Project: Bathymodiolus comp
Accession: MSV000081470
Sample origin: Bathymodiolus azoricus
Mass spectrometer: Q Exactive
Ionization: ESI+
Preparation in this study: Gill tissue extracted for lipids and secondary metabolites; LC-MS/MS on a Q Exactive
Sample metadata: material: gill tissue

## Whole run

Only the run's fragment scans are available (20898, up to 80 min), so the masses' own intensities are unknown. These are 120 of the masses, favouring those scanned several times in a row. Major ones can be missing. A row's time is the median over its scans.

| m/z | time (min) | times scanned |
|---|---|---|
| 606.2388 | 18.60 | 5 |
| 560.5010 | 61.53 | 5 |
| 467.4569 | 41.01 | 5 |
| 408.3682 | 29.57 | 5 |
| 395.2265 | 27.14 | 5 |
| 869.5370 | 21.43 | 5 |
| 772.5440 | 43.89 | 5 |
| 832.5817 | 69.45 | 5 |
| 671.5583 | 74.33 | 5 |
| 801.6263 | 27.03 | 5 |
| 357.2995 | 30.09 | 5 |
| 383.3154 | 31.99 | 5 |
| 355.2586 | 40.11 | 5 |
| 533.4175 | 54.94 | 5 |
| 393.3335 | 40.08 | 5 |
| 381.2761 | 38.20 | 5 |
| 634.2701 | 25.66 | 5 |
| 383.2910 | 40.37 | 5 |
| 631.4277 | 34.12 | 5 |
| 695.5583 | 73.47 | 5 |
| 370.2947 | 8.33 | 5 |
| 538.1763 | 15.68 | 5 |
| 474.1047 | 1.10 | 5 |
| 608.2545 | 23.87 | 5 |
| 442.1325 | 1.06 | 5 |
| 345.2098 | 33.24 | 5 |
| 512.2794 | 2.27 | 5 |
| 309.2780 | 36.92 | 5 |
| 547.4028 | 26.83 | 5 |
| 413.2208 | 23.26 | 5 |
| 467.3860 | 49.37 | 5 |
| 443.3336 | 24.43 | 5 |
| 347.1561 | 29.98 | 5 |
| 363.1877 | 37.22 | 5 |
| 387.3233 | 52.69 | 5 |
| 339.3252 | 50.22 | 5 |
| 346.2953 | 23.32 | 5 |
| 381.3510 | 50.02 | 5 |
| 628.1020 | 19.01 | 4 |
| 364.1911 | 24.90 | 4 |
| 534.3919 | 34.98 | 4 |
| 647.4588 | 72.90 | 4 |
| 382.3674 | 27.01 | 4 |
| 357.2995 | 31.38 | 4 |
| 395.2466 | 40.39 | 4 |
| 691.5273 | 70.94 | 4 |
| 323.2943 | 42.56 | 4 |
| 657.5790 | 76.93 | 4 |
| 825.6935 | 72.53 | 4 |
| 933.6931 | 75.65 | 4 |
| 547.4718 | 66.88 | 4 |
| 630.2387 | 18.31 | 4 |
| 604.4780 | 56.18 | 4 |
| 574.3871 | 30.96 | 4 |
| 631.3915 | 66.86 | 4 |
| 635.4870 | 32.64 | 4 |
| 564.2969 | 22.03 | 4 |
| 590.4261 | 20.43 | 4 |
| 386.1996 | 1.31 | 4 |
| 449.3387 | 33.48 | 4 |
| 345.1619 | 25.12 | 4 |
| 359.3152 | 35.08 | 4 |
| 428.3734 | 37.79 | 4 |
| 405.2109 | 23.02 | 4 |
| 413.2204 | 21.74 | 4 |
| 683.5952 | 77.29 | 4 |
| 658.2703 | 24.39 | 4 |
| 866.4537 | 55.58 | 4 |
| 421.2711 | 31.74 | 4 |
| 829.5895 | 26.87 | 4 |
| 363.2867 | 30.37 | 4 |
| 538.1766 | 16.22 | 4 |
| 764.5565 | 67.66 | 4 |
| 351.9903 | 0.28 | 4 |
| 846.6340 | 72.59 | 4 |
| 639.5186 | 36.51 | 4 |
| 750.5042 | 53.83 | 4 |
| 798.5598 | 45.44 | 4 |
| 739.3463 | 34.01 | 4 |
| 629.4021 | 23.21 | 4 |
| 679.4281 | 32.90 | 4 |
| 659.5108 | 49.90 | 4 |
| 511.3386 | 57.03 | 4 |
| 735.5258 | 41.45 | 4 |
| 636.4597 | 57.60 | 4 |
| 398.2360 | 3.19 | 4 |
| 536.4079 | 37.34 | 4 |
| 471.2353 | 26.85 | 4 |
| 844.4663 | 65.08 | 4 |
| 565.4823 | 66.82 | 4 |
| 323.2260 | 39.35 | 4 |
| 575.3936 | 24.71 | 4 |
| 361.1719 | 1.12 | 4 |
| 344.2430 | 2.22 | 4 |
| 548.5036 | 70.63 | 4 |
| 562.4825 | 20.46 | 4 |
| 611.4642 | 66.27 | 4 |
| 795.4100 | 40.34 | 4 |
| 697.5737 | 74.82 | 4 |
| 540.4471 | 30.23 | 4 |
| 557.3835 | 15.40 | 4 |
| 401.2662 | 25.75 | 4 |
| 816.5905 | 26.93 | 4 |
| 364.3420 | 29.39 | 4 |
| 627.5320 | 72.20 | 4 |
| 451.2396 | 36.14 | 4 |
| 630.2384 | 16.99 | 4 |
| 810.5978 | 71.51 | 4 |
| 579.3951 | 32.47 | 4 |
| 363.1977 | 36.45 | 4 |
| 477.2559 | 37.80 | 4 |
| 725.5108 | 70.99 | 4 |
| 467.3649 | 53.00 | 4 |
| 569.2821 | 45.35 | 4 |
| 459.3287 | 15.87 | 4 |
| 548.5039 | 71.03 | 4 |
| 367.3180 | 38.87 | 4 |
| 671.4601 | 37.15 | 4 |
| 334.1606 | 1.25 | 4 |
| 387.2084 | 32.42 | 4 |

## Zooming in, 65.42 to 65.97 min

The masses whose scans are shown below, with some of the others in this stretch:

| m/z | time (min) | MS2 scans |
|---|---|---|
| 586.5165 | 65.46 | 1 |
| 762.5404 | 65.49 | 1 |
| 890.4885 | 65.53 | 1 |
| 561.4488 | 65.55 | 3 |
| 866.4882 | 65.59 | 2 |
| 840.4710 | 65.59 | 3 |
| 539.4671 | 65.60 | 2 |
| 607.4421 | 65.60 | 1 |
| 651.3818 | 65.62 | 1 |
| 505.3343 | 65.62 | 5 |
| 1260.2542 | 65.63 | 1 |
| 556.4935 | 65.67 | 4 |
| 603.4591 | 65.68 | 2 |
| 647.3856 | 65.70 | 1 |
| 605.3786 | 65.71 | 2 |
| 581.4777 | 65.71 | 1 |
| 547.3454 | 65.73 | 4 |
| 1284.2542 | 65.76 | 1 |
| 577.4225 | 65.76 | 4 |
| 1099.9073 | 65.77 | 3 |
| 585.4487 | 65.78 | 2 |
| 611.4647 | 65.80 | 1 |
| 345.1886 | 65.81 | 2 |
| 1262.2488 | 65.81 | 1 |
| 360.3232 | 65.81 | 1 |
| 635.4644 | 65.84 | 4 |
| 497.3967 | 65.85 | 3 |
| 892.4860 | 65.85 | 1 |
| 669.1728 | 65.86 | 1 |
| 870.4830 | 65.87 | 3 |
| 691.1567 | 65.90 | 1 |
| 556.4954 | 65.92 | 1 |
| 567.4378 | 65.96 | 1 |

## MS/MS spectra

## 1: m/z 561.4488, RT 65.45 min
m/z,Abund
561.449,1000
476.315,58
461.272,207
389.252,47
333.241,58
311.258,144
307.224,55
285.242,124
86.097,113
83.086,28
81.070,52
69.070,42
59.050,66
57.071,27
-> Fragments with one fitting formula: 86.097 C5H12N+, 83.086 C6H11+, 81.070 C6H9+, 69.070 C5H9+, 59.050 C3H7O+, 57.071 C4H9+. No formula scored well. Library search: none.

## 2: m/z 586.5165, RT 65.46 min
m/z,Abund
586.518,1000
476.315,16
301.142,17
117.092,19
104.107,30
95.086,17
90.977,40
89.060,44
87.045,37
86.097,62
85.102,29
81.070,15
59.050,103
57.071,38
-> A weak lead: Cer 36:2;O2, C36H69NO3, [M+Na]+. This ion alone may not settle the call. (p = 0.83).
Fragment ions: m/z 586.518 precursor; m/z 117.092 C6H13O2+; m/z 104.107 C5H14NO+; m/z 95.086 C7H11+; m/z 87.045 C4H7O2+; m/z 86.097 C5H12N+; m/z 85.102 C6H13+; m/z 81.070 C6H9+; m/z 59.050 C3H7O+; m/z 57.071 C4H9+

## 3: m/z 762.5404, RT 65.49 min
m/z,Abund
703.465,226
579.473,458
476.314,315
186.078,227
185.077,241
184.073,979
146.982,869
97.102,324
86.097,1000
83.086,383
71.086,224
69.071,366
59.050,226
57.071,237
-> Ion formula probably C42H78NNaO7P+. (p = 0.85). Likely class: Glycerophospholipids.
Fragment ions: m/z 146.982 C2H5NaO4P+; m/z 97.102 C7H13+; m/z 86.097 C5H12N+; m/z 83.086 C6H11+; m/z 71.086 C5H11+; m/z 69.071 C5H9+; m/z 59.050 C3H7O+; m/z 57.071 C4H9+

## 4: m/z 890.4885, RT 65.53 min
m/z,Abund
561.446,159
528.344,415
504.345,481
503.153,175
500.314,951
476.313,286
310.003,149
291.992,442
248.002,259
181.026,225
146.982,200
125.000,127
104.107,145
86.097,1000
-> Fragments with one fitting formula: 104.107 C5H14NO+, 86.097 C5H12N+. No formula scored well. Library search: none.

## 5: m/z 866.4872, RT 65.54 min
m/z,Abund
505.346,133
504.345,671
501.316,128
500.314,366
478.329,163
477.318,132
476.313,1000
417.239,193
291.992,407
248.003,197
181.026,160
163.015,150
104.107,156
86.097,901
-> Fragments with one fitting formula: 104.107 C5H14NO+, 86.097 C5H12N+. Commonly read as 104.107 (choline), though other structures fit. No formula scored well. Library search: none.

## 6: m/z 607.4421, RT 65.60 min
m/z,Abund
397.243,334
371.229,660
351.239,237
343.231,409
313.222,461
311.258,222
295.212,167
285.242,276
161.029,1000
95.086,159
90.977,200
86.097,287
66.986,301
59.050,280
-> Fragments with one fitting formula: 95.086 C7H11+, 86.097 C5H12N+, 59.050 C3H7O+. No formula scored well. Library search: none.

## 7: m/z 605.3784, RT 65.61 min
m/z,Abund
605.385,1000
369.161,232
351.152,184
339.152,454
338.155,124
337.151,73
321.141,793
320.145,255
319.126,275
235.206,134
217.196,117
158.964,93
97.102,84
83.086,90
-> Fragments with one fitting formula: 97.102 C7H13+, 83.086 C6H11+. No formula scored well. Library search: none.

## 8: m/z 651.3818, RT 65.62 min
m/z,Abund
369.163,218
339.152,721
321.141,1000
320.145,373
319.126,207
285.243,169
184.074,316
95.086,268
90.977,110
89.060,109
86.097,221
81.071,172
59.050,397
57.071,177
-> Fragments with one fitting formula: 95.086 C7H11+, 89.060 C4H9O2+, 86.097 C5H12N+, 81.071 C6H9+, 59.050 C3H7O+, 57.071 C4H9+. No formula scored well. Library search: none.

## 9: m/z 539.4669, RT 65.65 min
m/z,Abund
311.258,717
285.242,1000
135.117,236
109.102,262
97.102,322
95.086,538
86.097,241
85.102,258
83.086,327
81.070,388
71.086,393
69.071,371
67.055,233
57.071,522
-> Ion C33H63O5+; neutral C33H62O5, RDBE 3; structure open.
Fragment ions: m/z 311.258 C19H35O3+; m/z 285.242 C17H33O3+; m/z 135.117 C10H15+; m/z 109.102 C8H13+; m/z 97.102 C7H13+; m/z 95.086 C7H11+; m/z 85.102 C6H13+; m/z 83.086 C6H11+; m/z 81.070 C6H9+; m/z 71.086 C5H11+; m/z 69.071 C5H9+; m/z 67.055 C5H7+; m/z 57.071 C4H9+

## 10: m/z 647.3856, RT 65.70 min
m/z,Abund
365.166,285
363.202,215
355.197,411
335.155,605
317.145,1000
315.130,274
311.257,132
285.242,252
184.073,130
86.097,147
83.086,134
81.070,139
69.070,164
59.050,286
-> Fragments with one fitting formula: 86.097 C5H12N+, 83.086 C6H11+, 81.070 C6H9+, 69.070 C5H9+, 59.050 C3H7O+. No formula scored well. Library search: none.

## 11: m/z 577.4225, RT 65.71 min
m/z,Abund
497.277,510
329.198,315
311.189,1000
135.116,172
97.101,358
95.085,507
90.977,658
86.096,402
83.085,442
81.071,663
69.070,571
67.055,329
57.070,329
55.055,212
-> Fragments with one fitting formula: 97.101 C7H13+, 95.085 C7H11+, 86.096 C5H12N+, 83.085 C6H11+, 81.071 C6H9+, 69.070 C5H9+, 67.055 C5H7+, 57.070 C4H9+, 55.055 C4H7+. No formula scored well. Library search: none.

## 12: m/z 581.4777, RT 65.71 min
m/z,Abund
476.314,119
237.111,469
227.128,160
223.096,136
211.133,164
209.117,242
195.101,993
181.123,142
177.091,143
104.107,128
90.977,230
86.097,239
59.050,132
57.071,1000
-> Fragments with one fitting formula: 104.107 C5H14NO+, 86.097 C5H12N+, 59.050 C3H7O+, 57.071 C4H9+. No formula scored well. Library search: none.

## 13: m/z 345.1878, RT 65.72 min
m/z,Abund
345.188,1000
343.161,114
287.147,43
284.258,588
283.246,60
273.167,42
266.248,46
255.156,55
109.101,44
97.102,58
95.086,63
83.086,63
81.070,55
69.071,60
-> Fragments with one fitting formula: 109.101 C8H13+, 97.102 C7H13+, 95.086 C7H11+, 83.086 C6H11+, 81.070 C6H9+, 69.071 C5H9+. No formula scored well. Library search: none.

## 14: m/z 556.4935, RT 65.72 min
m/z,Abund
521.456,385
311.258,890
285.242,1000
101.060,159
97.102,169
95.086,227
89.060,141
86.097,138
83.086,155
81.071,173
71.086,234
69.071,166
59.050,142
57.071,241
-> The ion is C33H66NO5+. (p = 1.00). Likely class: Glycerolipids.
Fragment ions: m/z 521.456 C33H61O4+ loss of H2O + NH3; m/z 311.258 C19H35O3+; m/z 285.242 C17H33O3+; m/z 101.060 C5H9O2+; m/z 97.102 C7H13+; m/z 95.086 C7H11+; m/z 83.086 C6H11+; m/z 81.071 C6H9+; m/z 71.086 C5H11+; m/z 69.071 C5H9+; m/z 59.050 C3H7O+; m/z 57.071 C4H9+

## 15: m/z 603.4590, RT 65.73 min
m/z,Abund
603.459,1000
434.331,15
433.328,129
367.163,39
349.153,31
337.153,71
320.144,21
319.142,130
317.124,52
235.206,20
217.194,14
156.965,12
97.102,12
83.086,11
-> Ion formula probably C35H64NaO6+. This spectrum alone may not be enough to confirm it.

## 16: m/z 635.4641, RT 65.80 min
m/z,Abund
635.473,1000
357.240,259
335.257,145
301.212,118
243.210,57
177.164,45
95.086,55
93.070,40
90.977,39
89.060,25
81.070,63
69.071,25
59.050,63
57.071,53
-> Fragments with one fitting formula: 95.086 C7H11+, 93.070 C7H9+, 89.060 C4H9O2+, 81.070 C6H9+, 69.071 C5H9+, 59.050 C3H7O+, 57.071 C4H9+. No formula scored well. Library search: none.

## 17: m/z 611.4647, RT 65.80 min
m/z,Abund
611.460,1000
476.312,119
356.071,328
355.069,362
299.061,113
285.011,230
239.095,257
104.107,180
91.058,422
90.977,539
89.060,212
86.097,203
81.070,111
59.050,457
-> Fragments with one fitting formula: 104.107 C5H14NO+, 89.060 C4H9O2+, 86.097 C5H12N+, 81.070 C6H9+. Commonly read as 104.107 (choline), 89.060 (polyethylene glycol unit), though other structures fit. No formula scored well. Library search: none.

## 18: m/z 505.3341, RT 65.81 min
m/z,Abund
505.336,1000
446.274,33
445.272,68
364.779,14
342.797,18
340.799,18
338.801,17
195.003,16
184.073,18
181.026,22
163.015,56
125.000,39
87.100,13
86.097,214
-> Fragments with one fitting formula: 86.097 C5H12N+. No formula scored well. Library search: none.

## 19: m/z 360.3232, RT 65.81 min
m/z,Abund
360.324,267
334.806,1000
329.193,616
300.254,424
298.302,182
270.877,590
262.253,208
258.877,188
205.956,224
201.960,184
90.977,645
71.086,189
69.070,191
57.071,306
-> Ion formula probably C22H43NNaO+. This ion alone may not settle the call.

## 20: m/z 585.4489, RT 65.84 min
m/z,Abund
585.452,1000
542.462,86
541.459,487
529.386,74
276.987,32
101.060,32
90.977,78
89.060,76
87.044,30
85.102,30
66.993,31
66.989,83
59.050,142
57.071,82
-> Ion formula probably C35H62NaO5+.
Fragment ions: m/z 585.452 precursor; m/z 541.459 C34H62NaO3+ loss of CO2; m/z 529.386 C31H54NaO5+ loss of C4H8; m/z 101.060 C5H9O2+; m/z 87.044 C4H7O2+; m/z 85.102 C6H13+; m/z 59.050 C3H7O+; m/z 57.071 C4H9+

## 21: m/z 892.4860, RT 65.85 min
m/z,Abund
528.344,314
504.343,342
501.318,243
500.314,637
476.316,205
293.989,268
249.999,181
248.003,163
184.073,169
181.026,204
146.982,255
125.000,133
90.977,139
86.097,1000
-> Fragments with one fitting formula: 86.097 C5H12N+. No formula scored well. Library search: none.

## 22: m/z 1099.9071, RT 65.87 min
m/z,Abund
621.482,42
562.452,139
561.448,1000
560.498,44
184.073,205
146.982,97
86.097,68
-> The ion is C66H124NaO10+. This ion alone may not settle the call. Some main peaks are unassigned, so the spectrum may be mixed.

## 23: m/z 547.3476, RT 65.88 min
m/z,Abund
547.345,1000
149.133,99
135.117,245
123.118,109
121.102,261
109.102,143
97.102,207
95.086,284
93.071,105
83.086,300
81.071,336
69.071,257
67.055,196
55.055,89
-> Ranked ion formulas (unconfirmed): C28H51O10+, score 0.64. If right, neutral C28H50O10, [M+H]+. Assuming C28H51O10+: fragments: 149.133 C11H17+, 135.117 C10H15+, 123.118 C9H15+, 121.102 C9H13+, 109.102 C8H13+, 97.102 C7H13+, 95.086 C7H11+, 93.071 C7H9+, 83.086 C6H11+, 81.071 C6H9+, 69.071 C5H9+, 67.055 C5H7+, 55.055 C4H7+. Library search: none.

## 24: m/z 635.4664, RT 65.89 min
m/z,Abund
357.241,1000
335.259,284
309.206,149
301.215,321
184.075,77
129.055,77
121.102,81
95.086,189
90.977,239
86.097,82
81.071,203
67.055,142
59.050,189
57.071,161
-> Ion C39H64NaO5+, likely [M+Na]+ of C39H64O5; structure open. (p = 0.89). Likely class: Glycerolipids.
Fragment ions: m/z 357.241 C21H34NaO3+; m/z 335.259 C21H35O3+; m/z 309.206 C18H29O4+; m/z 301.215 C18H30NaO2+; m/z 129.055 C6H9O3+; m/z 121.102 C9H13+; m/z 95.086 C7H11+; m/z 81.071 C6H9+; m/z 67.055 C5H7+; m/z 59.050 C3H7O+; m/z 57.071 C4H9+

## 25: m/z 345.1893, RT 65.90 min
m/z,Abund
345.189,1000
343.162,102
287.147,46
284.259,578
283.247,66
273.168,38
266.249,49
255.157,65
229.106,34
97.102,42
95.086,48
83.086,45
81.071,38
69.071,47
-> Fragments with one fitting formula: 97.102 C7H13+, 95.086 C7H11+, 83.086 C6H11+, 81.071 C6H9+. No formula scored well. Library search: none.

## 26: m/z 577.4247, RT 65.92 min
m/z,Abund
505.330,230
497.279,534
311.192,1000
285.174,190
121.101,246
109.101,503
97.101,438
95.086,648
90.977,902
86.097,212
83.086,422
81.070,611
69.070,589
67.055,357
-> Fragments with one fitting formula: 121.101 C9H13+, 109.101 C8H13+, 97.101 C7H13+, 95.086 C7H11+, 86.097 C5H12N+, 83.086 C6H11+, 81.070 C6H9+, 69.070 C5H9+, 67.055 C5H7+. Commonly read as 86.097 (leucine or isoleucine immonium), though other structures fit. No formula scored well. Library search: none.

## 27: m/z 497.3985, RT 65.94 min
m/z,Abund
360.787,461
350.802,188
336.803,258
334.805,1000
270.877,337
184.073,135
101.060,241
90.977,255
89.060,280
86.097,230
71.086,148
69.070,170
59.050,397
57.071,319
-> Fragments with one fitting formula: 101.060 C5H9O2+, 89.060 C4H9O2+, 86.097 C5H12N+, 71.086 C5H11+, 69.070 C5H9+, 59.050 C3H7O+, 57.071 C4H9+. Commonly read as 89.060 (polyethylene glycol unit), though other structures fit. No formula scored well. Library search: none.

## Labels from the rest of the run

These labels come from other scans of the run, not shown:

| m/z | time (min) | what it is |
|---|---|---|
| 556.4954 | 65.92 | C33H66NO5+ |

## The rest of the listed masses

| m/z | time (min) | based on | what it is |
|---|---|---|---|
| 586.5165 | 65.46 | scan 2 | tentatively Cer 36:2;O2, C36H69NO3 [M+Na]+ |
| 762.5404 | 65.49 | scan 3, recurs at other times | tentatively C42H78NNaO7P+ (perhaps background, or a peak's tail) |
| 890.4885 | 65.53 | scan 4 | unknown |
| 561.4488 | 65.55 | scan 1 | unknown |
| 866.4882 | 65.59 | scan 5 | unknown |
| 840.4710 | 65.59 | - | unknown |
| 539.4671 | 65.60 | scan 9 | C33H63O5+ |
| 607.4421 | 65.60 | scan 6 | unknown |
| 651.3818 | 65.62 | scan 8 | unknown |
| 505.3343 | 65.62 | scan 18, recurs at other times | unknown (perhaps background, or a peak's tail) |
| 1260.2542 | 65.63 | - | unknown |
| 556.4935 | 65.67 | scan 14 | C33H66NO5+ |
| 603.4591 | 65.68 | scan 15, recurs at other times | tentatively C35H64NaO6+ (perhaps background, or a peak's tail) |
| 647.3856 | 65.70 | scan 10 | unknown |
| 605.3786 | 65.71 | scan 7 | unknown |
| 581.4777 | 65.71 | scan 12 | unknown |
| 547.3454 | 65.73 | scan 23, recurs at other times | unknown (perhaps background, or a peak's tail) |
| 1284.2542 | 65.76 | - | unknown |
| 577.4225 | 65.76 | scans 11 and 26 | unknown |
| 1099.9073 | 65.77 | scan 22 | probably C66H124NaO10+ (the spectrum may be mixed) |
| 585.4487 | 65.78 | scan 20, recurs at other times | tentatively C35H62NaO5+ (perhaps background, or a peak's tail) |
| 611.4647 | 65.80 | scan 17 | unknown |
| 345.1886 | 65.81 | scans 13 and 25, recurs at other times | unknown (perhaps background, or a peak's tail) |
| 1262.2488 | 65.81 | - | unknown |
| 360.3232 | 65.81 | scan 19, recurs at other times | tentatively C22H43NNaO+ (perhaps background, or a peak's tail) |
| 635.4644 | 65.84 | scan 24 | probably C39H64O5 [M+Na]+ |
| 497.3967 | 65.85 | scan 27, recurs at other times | unknown (perhaps background, or a peak's tail) |
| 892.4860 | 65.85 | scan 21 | unknown |
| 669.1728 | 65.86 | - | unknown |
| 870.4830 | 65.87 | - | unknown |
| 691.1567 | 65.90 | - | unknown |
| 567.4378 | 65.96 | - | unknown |